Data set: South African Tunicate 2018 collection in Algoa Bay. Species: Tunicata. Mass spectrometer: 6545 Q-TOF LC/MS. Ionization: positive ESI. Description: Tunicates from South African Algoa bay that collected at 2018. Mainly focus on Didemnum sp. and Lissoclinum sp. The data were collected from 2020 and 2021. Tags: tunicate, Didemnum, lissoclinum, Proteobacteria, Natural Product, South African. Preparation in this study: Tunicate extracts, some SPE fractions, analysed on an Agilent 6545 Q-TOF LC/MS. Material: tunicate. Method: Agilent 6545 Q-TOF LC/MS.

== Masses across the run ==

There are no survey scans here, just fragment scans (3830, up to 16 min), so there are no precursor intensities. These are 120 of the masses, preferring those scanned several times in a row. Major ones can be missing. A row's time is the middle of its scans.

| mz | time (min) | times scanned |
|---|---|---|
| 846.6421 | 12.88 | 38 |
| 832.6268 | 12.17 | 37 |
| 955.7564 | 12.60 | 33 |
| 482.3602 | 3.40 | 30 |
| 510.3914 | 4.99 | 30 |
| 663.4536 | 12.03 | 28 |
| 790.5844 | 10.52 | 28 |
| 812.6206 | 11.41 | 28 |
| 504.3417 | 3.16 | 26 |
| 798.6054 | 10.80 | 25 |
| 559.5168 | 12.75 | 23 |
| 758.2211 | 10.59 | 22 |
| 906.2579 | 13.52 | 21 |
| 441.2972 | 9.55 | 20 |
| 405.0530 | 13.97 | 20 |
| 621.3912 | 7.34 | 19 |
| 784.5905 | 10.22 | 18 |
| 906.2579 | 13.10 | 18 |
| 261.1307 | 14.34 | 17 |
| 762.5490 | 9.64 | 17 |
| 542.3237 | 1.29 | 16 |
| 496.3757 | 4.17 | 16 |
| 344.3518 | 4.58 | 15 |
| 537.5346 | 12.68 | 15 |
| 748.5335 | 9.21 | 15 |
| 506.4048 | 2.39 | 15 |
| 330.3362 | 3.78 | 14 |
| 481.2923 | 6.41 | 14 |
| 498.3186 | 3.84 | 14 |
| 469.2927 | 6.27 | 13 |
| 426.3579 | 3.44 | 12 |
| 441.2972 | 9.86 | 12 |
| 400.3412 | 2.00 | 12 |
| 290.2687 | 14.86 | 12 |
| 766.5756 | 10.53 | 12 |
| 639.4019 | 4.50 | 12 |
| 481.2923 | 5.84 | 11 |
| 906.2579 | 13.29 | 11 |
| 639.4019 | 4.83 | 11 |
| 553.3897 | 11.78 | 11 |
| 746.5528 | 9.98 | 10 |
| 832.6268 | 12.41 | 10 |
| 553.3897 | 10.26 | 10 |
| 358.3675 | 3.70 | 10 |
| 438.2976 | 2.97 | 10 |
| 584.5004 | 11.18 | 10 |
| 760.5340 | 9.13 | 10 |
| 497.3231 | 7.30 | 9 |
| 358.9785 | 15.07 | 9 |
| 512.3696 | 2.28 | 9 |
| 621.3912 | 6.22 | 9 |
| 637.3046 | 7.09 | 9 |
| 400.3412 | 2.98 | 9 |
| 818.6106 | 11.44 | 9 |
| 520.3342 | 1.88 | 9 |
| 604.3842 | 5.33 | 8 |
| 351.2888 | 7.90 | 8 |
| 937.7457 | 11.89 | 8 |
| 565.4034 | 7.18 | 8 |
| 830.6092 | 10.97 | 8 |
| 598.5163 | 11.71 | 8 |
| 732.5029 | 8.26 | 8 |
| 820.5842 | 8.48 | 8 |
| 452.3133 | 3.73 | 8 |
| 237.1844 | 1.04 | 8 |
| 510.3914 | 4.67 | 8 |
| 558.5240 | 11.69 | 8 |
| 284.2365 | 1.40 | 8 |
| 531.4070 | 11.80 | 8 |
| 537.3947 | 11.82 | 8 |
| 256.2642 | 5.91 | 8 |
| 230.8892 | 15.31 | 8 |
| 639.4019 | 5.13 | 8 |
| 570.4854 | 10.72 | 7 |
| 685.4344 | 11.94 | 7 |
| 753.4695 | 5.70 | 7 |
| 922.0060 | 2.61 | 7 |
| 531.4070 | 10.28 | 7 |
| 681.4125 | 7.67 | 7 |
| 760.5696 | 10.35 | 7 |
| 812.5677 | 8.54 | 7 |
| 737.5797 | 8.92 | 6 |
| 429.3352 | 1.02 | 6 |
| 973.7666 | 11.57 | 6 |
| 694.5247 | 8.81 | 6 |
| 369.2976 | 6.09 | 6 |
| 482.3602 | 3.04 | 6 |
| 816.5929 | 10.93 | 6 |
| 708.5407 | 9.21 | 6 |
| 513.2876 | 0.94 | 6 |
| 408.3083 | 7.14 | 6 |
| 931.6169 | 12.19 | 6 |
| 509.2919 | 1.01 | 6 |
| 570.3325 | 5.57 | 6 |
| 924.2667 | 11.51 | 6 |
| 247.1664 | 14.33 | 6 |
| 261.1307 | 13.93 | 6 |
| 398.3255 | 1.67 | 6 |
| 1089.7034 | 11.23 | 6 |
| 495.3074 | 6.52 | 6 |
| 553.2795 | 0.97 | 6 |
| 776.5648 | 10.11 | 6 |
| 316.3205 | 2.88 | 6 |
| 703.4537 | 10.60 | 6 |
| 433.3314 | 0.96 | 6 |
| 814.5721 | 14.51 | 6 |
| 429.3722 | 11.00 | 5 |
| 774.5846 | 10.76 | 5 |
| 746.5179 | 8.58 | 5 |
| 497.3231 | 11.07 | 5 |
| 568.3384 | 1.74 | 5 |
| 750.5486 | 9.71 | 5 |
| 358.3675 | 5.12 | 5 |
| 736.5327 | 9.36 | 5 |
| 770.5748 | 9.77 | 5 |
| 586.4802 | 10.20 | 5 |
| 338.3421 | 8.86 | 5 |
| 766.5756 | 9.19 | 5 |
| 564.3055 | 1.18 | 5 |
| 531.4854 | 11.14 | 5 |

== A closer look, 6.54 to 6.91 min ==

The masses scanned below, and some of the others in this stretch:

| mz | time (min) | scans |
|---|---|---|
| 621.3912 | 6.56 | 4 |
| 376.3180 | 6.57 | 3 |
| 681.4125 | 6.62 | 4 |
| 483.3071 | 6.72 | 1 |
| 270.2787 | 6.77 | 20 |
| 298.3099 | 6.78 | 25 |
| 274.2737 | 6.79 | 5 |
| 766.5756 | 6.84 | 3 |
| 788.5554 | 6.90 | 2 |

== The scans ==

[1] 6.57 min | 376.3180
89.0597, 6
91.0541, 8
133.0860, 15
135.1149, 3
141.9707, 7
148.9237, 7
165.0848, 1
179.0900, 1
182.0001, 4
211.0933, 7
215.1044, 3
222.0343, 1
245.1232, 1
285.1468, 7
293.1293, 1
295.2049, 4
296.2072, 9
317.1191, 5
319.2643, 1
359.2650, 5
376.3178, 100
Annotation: Ion formula probably C22H43NNaO2+. This ion alone may not settle the call.

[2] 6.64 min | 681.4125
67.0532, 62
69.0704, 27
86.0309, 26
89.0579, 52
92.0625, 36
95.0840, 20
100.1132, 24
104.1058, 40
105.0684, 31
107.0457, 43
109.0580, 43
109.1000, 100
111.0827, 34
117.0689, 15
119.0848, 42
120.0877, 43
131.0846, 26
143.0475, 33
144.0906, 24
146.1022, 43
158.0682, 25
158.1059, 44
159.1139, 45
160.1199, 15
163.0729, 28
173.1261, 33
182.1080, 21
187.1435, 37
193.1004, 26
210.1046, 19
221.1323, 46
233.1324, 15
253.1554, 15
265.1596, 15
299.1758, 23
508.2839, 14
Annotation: Ion formula probably C42H58NaO6+. A better scan would help confirm this.

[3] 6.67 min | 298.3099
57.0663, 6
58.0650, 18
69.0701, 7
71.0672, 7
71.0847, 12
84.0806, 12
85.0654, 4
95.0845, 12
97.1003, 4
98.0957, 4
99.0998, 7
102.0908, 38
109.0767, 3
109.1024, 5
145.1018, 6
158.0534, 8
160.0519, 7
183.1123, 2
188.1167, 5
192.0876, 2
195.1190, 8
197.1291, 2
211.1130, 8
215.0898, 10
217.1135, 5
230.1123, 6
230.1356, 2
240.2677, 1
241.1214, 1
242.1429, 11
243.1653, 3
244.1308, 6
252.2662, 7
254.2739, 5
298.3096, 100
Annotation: The ion is C19H40NO+.

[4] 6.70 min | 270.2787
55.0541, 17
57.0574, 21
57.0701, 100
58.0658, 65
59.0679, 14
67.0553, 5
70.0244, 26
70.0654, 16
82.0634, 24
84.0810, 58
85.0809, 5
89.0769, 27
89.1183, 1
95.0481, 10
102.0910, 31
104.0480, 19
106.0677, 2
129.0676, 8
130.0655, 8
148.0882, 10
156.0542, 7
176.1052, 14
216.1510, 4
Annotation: C17H36NO+; most likely C17H35NO as [M+H]+. No structure assigned. (p = 0.95).
Peak assignments: 102.0910: C5H12NO+; 84.0810: C5H10N+; 70.0654: C4H8N+; 58.0658: C3H8N+; 57.0701: C4H9+; 55.0541: C4H7+
Ranked candidates for C17H35NO [M+H]+: 4-tridecylmorpholine, CCCCCCCCCCCCCN1CCOCC1, p=38%; not listed, p=62%

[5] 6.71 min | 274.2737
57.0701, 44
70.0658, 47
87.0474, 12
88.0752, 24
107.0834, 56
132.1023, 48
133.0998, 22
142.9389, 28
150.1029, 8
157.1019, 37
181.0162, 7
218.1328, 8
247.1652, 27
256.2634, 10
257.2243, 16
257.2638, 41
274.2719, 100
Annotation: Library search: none. No confident formula. Precursor loses H2O to 256.2634. Fragments with one fitting formula: 132.1023 C6H14NO2+, 88.0752 C4H10NO+, 70.0658 C4H8N+, 57.0701 C4H9+.

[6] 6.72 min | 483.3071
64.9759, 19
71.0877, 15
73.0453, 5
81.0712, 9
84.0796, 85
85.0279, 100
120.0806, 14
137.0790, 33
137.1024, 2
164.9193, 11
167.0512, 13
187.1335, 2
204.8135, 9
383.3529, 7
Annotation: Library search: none. No confident formula. Fragments with one fitting formula: 120.0806 C8H10N+, 85.0279 C4H5O2+.

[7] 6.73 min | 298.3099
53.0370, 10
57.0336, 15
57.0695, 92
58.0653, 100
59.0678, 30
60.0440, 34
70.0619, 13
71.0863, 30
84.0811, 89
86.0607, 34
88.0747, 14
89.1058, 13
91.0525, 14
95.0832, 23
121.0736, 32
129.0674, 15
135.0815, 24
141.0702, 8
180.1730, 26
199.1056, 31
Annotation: The ion is C19H40NO+. (p = 0.90).
Peak assignments: 88.0747: C4H10NO+; 86.0607: C4H8NO+; 84.0811: C5H10N+; 71.0863: C5H11+; 60.0440: C2H6NO+; 58.0653: C3H8N+; 57.0695: C4H9+; 57.0336: C3H5O+

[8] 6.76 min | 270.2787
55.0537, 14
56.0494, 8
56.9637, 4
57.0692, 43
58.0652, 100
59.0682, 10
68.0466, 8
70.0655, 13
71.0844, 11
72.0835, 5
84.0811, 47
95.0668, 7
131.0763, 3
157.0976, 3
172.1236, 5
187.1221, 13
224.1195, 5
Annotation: The ion is C17H36NO+. (p = 1.00).
Peak assignments: 84.0811: C5H10N+; 70.0655: C4H8N+; 58.0652: C3H8N+; 57.0692: C4H9+; 56.0494: C3H6N+; 55.0537: C4H7+

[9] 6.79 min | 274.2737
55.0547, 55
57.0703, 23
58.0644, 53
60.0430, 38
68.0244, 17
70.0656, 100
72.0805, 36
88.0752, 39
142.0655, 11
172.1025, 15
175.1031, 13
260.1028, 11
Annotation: C16H36NO2+; most likely C16H35NO2 as [M+H]+. No structure assigned. (p = 0.92).
Peak assignments: 88.0752: C4H10NO+; 72.0805: C4H10N+; 70.0656: C4H8N+; 58.0644: C3H8N+; 57.0703: C4H9+; 55.0547: C4H7+

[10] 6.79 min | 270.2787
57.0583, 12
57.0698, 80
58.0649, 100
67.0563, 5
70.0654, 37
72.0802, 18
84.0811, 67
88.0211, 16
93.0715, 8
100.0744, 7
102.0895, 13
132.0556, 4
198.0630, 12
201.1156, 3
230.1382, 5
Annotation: The ion is C17H36NO+. (p = 1.00).
Peak assignments: 84.0811: C5H10N+; 72.0802: C4H10N+; 70.0654: C4H8N+; 58.0649: C3H8N+; 57.0698: C4H9+

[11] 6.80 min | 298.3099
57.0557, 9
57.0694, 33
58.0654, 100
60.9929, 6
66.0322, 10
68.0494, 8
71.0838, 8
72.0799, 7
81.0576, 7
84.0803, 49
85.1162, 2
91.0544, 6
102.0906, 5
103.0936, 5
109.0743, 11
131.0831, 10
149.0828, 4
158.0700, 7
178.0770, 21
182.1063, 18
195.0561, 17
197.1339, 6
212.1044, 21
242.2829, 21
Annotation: The ion is C19H40NO+. (p = 0.91).
Peak assignments: 242.2829: C16H36N+ (C3H4O lost); 102.0906: C5H12NO+; 84.0803: C5H10N+; 72.0799: C4H10N+; 68.0494: C4H6N+; 58.0654: C3H8N+; 57.0694: C4H9+

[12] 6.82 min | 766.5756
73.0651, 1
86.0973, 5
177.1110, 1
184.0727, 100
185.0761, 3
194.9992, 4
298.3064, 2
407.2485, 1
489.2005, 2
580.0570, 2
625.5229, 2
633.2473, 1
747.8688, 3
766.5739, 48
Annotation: [M+H]+ of PC O-36:5, C44H80NO7P (rule-based lipid annotation).
Peak assignments: 766.5739: C44H81NO7P+ (precursor); 184.0727: C5H15NO4P+; 86.0973: C5H12N+

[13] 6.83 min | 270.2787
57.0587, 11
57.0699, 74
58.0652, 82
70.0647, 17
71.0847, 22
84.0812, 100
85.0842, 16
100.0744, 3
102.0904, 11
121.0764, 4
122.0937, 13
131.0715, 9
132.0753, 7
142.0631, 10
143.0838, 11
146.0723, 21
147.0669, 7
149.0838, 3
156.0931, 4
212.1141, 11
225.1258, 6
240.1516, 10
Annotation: The ion is C17H36NO+. (p = 1.00).
Peak assignments: 102.0904: C5H12NO+; 84.0812: C5H10N+; 71.0847: C5H11+; 70.0647: C4H8N+; 58.0652: C3H8N+; 57.0699: C4H9+

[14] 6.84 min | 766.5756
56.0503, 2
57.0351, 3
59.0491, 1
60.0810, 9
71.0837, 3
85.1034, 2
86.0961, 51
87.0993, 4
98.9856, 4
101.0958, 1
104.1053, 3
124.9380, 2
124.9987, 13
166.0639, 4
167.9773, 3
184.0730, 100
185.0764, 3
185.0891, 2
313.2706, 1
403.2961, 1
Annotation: [M+H]+ of PC O-36:5, C44H80NO7P (rule-based lipid annotation). Sum composition; the individual chains are not resolved.
Peak assignments: 184.0730: C5H15NO4P+; 86.0961: C5H12N+; 60.0810: C3H10N+

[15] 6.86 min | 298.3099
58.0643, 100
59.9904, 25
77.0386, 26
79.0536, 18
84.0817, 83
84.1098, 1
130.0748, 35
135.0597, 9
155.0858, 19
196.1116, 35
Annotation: Ion formula probably C19H40NO+. (p = 0.65).
Peak assignments: 84.0817: C5H10N+; 79.0536: C6H7+; 58.0643: C3H8N+

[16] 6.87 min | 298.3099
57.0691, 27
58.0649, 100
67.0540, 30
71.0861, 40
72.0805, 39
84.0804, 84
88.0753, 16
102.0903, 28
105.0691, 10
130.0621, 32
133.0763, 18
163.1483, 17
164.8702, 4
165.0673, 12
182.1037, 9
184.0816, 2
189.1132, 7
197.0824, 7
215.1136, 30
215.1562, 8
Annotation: Ion formula probably C19H40NO+. (p = 0.89).
Peak assignments: 163.1483: C12H19+; 102.0903: C5H12NO+; 88.0753: C4H10NO+; 84.0804: C5H10N+; 72.0805: C4H10N+; 71.0861: C5H11+; 67.0540: C5H7+; 58.0649: C3H8N+; 57.0691: C4H9+

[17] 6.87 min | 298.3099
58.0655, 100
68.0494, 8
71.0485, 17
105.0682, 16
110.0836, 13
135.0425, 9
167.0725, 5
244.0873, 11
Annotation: C19H40NO+; most likely C19H39NO as [M+H]+. No structure assigned. (p = 0.79).
Peak assignments: 71.0485: C4H7O+; 68.0494: C4H6N+; 58.0655: C3H8N+
Ranked candidates for C19H39NO [M+H]+: Tridemorph, CCCCCCCCCCCCCN1CC(C)OC(C)C1, p=13%; not listed, p=87%

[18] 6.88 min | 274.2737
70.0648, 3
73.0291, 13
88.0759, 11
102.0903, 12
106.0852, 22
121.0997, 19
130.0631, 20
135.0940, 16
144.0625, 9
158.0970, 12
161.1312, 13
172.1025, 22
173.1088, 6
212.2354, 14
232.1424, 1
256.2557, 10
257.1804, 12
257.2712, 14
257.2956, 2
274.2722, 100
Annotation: Ion formula probably C16H36NO2+.

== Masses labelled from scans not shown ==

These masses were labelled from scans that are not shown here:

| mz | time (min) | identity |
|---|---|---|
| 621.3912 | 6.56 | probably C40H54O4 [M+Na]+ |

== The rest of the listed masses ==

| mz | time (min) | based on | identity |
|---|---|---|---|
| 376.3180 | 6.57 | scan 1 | tentatively C22H43NNaO2+ |
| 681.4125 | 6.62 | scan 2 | tentatively C42H58NaO6+ |
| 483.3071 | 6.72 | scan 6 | no label |
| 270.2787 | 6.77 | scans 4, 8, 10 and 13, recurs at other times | probably C17H35NO [M+H]+ (perhaps background, or a peak's tail) |
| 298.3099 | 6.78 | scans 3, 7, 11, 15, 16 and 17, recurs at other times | probably C19H39NO [M+H]+ (perhaps background, or a peak's tail) |
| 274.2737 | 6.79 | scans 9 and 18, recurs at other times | probably C16H35NO2 [M+H]+ (perhaps background, or a peak's tail) |
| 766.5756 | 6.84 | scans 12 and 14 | PC O-36:5, C44H80NO7P [M+H]+ |
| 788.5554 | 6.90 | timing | probably [M+Na]+ of the molecule that gives 766.5756 (PC O-36:5) |

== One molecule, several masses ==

- At 6.84 min, 2 masses probably come from one molecule, PC O-36:5 (C44H80NO7P): 766.5756 [M+H]+ and 788.5554 [M+Na]+.